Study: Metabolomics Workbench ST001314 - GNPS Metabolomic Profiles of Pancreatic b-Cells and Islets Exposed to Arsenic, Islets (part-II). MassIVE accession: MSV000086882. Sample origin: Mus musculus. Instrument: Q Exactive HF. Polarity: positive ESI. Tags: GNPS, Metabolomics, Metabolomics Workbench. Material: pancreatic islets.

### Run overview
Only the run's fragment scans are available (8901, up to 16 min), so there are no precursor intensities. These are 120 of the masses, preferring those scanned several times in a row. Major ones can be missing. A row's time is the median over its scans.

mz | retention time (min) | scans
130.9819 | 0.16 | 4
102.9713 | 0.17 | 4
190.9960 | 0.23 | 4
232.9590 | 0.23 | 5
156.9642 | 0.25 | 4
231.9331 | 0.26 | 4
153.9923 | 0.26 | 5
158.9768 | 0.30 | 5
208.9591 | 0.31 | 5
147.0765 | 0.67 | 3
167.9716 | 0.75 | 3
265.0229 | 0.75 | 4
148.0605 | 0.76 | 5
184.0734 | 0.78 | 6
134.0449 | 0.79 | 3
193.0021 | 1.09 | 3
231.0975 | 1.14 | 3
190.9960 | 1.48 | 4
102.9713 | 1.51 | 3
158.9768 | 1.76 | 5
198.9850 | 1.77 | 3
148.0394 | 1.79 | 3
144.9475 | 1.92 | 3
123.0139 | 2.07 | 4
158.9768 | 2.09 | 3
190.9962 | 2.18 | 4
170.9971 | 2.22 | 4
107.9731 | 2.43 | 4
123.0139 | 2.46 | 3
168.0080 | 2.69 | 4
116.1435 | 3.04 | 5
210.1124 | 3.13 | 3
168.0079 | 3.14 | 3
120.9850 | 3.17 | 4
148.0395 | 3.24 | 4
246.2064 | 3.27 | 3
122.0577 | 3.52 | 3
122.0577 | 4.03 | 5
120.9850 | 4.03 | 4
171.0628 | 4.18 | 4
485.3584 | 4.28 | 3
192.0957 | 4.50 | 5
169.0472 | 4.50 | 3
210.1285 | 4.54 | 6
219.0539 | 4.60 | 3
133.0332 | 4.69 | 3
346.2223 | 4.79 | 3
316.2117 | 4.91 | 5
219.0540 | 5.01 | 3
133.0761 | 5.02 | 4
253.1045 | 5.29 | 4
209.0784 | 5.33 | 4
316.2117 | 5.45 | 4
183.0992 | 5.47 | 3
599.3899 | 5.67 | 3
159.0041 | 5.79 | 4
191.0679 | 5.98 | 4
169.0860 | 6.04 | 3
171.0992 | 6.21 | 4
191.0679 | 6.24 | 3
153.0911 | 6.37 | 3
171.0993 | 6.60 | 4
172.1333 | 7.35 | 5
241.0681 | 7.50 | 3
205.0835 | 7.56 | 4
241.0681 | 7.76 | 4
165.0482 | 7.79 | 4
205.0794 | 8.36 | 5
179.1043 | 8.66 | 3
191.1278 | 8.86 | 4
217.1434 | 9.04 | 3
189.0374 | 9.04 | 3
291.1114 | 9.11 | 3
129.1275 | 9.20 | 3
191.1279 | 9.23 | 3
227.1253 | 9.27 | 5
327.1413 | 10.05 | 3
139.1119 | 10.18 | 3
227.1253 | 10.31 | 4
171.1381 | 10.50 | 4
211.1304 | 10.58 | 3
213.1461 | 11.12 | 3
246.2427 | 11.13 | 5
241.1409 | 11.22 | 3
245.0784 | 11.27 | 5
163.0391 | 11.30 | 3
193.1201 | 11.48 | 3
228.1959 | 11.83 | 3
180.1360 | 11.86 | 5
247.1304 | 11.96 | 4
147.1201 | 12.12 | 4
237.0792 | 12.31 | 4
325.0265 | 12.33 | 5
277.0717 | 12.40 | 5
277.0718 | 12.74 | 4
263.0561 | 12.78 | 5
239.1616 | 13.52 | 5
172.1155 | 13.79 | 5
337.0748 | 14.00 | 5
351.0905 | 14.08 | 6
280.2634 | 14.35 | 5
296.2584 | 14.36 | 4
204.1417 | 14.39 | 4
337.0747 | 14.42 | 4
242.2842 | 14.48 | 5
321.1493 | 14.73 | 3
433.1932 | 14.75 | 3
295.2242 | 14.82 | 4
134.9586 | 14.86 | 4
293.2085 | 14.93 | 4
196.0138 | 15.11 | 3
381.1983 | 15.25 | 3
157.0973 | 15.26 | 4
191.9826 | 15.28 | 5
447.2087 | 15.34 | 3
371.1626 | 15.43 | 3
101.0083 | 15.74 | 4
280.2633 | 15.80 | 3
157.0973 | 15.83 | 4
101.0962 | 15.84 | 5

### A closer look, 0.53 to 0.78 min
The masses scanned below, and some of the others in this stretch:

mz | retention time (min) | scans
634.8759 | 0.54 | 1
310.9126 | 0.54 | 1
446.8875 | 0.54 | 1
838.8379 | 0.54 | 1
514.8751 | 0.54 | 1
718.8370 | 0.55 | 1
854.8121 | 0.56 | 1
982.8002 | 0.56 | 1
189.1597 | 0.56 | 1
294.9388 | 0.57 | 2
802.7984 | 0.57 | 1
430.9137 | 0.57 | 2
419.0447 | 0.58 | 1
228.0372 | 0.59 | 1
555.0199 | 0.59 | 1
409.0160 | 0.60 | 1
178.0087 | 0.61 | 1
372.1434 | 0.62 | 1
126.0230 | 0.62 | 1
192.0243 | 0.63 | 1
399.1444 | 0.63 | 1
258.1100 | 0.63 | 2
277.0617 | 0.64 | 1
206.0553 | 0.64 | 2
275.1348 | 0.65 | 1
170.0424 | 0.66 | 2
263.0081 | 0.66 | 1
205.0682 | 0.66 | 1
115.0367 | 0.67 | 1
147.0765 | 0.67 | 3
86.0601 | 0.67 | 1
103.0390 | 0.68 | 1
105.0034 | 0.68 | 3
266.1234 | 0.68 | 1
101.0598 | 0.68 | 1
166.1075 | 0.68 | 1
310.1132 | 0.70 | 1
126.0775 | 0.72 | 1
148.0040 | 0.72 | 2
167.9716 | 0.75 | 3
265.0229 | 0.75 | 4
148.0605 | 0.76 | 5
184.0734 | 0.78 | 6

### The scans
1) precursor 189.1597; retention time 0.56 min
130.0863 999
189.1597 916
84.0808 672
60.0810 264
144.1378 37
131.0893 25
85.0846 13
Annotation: Putatively Nepsilon,nepsilon,nepsilon-trimethyllysine (C9H20N2O2, [M+H]+): C[N+](C)(C)CCCCC(N)C(=O)[O-].
Assigned peaks:
  m/z 60.0810 C3H10N+ protonated trimethylamine
  m/z 84.0808 C5H10N+
  m/z 130.0863 C6H12NO2+ loss of C3H9N
  m/z 144.1378 C8H18NO+ loss of CH3NO
  m/z 189.1597 C9H21N2O2+ (precursor)

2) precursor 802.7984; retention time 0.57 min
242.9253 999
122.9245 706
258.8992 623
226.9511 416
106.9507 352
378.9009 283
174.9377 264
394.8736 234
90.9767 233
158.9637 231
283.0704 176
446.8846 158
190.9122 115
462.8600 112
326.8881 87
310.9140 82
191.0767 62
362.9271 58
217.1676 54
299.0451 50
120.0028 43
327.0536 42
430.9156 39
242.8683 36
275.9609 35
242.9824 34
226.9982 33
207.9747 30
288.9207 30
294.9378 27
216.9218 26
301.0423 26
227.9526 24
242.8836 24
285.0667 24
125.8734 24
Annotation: Reads as salt cluster ion (C11H7O18F6Na8K2+). (p = 0.93)

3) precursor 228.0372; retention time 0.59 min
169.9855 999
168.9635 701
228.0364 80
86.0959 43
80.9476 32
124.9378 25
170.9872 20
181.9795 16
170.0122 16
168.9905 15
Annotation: Reads as inorganic or metal-containing ion. (p = 0.80)

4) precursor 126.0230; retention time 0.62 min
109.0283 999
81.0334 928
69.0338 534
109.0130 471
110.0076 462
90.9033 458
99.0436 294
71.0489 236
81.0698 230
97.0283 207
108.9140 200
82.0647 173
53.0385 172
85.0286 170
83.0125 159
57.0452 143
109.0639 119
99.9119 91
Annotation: No confident match or formula.

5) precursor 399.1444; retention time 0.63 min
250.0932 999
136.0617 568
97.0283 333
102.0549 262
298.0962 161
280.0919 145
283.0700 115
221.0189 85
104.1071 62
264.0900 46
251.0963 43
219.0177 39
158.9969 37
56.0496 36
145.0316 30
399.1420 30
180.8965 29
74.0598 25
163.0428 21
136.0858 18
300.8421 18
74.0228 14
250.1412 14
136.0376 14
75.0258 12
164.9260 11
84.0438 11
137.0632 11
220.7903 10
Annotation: Putatively S-adenosyl-L-methionine (C15H22N6O5S, [M+H]+): C[S+](CCC(N)C(=O)[O-])CC1OC(n2cnc3c(N)ncnc32)C(O)C1O Stereochemistry is not determined.
Assigned peaks:
  m/z 56.0496 C3H6N+
  m/z 74.0228 C2H4NO2+
  m/z 74.0598 C3H8NO+
  m/z 84.0438 C4H6NO+
  m/z 97.0283 C5H5O2+
  m/z 102.0549 C4H8NO2+
  m/z 136.0617 C5H6N5+ protonated adenine
  m/z 145.0316 C6H9O2S+
  m/z 163.0428 C6H11O3S+
  m/z 250.0932 C10H12N5O3+
  m/z 264.0900 C10H18NO5S+
  m/z 298.0962 C11H16N5O3S+
  m/z 399.1420 C15H23N6O5S+ (precursor)

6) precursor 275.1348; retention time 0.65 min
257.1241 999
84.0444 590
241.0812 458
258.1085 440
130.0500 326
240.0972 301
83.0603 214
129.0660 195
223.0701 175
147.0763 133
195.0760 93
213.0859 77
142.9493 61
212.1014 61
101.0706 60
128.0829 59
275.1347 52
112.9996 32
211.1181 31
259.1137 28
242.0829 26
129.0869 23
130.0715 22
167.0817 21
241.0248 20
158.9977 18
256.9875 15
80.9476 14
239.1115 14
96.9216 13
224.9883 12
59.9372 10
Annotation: Likely formula C10H18N4O5 ([M+H]+, ion C10H19N4O5+). (p = 0.97). Class: Carboxylic acids and derivatives.
Possible structures for C10H18N4O5 [M+H]+ (probability):
  17% H-Gln-Gln-OH, NC(=O)CCC(N)C(=O)NC(CCC(N)=O)C(=O)O
  3% Glutaminyl-Gamma-glutamate, NC(=O)CCC(N)C(=O)NC(=O)CCC(N)C(=O)O
  80% something else
Assigned peaks:
  m/z 83.0603 C4H7N2+
  m/z 84.0444 C4H6NO+
  m/z 101.0706 C4H9N2O+
  m/z 129.0660 C5H9N2O2+
  m/z 130.0500 C5H8NO3+
  m/z 147.0763 C5H11N2O3+
  m/z 195.0760 C9H11N2O3+
  m/z 213.0859 C9H13N2O4+ loss of CH6N2O
  m/z 240.0972 C10H14N3O4+ loss of H2O + NH3
  m/z 257.1241 C10H17N4O4+ loss of H2O
  m/z 258.1085 C10H16N3O5+ loss of NH3
  m/z 275.1347 C10H19N4O5+ (precursor)

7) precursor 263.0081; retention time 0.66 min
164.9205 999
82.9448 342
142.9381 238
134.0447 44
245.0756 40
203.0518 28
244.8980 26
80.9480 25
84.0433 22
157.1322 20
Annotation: Reads as inorganic or metal-containing ion. (p = 0.80)

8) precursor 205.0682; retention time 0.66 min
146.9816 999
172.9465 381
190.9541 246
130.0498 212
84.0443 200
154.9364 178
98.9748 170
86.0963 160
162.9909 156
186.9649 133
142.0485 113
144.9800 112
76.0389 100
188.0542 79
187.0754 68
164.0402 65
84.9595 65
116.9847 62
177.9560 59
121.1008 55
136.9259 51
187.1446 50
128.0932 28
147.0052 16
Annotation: No annotation.

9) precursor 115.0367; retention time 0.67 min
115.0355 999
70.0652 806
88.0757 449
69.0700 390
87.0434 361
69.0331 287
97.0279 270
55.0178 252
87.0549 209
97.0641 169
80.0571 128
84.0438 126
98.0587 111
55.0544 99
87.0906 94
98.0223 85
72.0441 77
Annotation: No confident match or formula.

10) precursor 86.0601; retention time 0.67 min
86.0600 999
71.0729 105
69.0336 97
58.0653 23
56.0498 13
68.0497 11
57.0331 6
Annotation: Tentative composition C4H8NO+. (p = 0.88).
Assigned peaks:
  m/z 56.0498 C3H6N+ loss of CH2O
  m/z 57.0331 C3H5O+ loss of CH3N
  m/z 58.0653 C3H8N+ loss of CO
  m/z 68.0497 C4H6N+ loss of H2O
  m/z 69.0336 C4H5O+ loss of NH3
  m/z 86.0600 C4H8NO+ (precursor)

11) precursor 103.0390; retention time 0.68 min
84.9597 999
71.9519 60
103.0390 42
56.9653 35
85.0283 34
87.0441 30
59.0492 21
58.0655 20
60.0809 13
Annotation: Likely formula C4H6O3 ([M+H]+, ion C4H7O3+). Some main peaks are unassigned, so the spectrum may be mixed.

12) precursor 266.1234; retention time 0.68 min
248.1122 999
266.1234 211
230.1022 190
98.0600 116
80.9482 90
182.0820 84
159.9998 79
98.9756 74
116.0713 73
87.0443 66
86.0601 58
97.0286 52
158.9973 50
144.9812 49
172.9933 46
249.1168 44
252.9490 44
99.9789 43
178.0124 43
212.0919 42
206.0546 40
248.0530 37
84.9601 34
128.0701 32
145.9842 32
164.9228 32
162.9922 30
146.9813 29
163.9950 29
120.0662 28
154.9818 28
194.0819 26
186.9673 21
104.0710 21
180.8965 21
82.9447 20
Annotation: Likely formula C10H19NO7 ([M+H]+, ion C10H20NO7+). (p = 0.99).
Assigned peaks:
  m/z 86.0601 C4H8NO+
  m/z 87.0443 C4H7O2+
  m/z 97.0286 C5H5O2+
  m/z 98.0600 C5H8NO+
  m/z 116.0713 C5H10NO2+
  m/z 182.0820 C9H12NO3+
  m/z 212.0919 C10H14NO4+ loss of 3 H2O
  m/z 230.1022 C10H16NO5+ loss of 2 H2O
  m/z 248.1122 C10H18NO6+ loss of H2O
  m/z 266.1234 C10H20NO7+ (precursor)

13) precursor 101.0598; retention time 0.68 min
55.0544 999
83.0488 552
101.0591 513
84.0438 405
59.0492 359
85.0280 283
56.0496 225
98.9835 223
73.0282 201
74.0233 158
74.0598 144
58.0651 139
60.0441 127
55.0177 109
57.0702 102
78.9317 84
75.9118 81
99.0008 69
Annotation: [M+H]+ of C5H8O2; a weak lead is 5-valerolactone, O=C1CCCCO1 or something close to it. (p = 0.51).
Possible structures for C5H8O2 [M+H]+ (probability):
  27% 5-valerolactone, O=C1CCCCO1
  6% Gamma-Valerolactone, CC1CCC(=O)O1
  4% 4-pentenoic acid, C=CCCC(=O)O
  63% something else
Assigned peaks:
  m/z 55.0177 C3H3O+ loss of C2H6O
  m/z 55.0544 C4H7+ loss of CH2O2
  m/z 57.0702 C4H9+ loss of CO2
  m/z 59.0492 C3H7O+ loss of C2H2O
  m/z 73.0282 C3H5O2+ loss of C2H4
  m/z 83.0488 C5H7O+ loss of H2O
  m/z 85.0280 C4H5O2+ loss of CH4
  m/z 101.0591 C5H9O2+ (precursor)

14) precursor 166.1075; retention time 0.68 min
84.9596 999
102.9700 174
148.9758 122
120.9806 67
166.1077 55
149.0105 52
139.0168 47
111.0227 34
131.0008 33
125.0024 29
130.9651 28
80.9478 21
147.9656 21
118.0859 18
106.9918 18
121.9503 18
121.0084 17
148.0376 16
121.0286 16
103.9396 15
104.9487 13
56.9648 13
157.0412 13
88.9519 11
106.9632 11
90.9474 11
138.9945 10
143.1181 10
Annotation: Tentative composition C6H16NO4+. Another ion of the same compound would help confirm this. Some main peaks are unassigned, so the spectrum may be mixed.

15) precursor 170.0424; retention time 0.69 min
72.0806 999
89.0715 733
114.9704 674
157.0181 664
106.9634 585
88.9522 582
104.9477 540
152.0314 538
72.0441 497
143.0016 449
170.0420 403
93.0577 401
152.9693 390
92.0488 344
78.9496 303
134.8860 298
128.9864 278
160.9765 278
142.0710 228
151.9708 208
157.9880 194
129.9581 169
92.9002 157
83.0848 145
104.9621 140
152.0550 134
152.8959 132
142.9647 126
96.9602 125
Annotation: Tentative composition C5H9NNaO4+.

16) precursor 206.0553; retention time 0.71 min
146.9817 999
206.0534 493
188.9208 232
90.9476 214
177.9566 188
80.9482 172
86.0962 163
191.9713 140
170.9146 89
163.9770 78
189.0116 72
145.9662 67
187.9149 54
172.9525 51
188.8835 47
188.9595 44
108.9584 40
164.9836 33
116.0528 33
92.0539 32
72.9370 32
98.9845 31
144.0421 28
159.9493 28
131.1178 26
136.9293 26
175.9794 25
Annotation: [M+Na]+ of C5H14NO4P; a weak lead is Phosphocholine, C[N+](C)(C)CCOP(=O)([O-])O or something close to it. (p = 0.52).
Possible structures for C5H14NO4P [M+Na]+ (probability):
  47% Phosphocholine, C[N+](C)(C)CCOP(=O)([O-])O
  53% something else
Assigned peaks:
  m/z 86.0962 C5H12N+
  m/z 146.9817 C2H5NaO4P+ loss of C3H9N
  m/z 206.0534 C5H14NNaO4P+ (precursor)

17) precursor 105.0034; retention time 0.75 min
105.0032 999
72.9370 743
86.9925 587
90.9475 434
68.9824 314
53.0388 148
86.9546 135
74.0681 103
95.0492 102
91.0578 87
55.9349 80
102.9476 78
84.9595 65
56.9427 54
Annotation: Neutral losses: H2O to 86.9925, 2 H2O to 68.9824.

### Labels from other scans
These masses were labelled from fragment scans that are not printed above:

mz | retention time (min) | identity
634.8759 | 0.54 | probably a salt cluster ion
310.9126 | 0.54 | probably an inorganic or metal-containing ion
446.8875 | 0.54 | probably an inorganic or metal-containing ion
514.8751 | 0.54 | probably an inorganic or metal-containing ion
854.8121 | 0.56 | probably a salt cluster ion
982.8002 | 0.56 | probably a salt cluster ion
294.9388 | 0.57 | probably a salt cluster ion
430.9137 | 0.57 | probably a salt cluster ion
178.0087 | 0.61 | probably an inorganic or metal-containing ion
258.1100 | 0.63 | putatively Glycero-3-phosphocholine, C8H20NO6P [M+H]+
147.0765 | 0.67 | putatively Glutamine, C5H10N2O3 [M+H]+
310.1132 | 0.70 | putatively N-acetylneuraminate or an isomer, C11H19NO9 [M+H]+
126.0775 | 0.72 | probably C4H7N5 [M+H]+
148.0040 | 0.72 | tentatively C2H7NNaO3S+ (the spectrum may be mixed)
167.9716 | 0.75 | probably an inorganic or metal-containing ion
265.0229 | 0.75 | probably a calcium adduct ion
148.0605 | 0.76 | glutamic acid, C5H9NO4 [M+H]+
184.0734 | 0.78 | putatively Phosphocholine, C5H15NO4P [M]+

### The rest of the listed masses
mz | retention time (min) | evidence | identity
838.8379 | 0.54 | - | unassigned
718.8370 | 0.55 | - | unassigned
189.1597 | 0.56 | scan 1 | putatively Nepsilon,nepsilon,nepsilon-trimethyllysine, C9H20N2O2 [M+H]+
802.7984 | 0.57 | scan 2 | probably a salt cluster ion
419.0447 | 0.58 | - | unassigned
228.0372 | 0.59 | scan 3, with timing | probably [M+2Na-H]+ of the molecule that gives 206.0553 (tentatively Phosphocholine or an isomer)
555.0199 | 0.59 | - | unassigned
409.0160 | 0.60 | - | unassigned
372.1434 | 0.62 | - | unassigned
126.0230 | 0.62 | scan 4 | unassigned
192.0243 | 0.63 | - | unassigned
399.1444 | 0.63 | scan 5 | putatively S-adenosyl-L-methionine, C15H22N6O5S [M+H]+
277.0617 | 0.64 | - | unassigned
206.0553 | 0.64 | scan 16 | tentatively Phosphocholine or an isomer, C5H14NO4P [M+Na]+
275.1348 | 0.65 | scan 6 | probably C10H18N4O5 [M+H]+
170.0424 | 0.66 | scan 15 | tentatively C5H9NNaO4+
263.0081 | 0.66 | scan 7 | probably an inorganic or metal-containing ion
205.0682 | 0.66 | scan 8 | unassigned
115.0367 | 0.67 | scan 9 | unassigned
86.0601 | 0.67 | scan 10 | tentatively C4H8NO+
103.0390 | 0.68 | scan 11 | probably C4H6O3 [M+H]+ (the spectrum may be mixed)
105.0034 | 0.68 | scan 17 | unassigned
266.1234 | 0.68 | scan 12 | probably C10H19NO7 [M+H]+
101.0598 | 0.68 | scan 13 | tentatively 5-valerolactone or an isomer, C5H8O2 [M+H]+
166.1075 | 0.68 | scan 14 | tentatively C6H16NO4+ (the spectrum may be mixed)

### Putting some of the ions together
- At 0.64 min, 2 masses probably come from one molecule, tentatively Phosphocholine or an isomer (C5H14NO4P): 206.0553 [M+Na]+ and 228.0372 [M+2Na-H]+.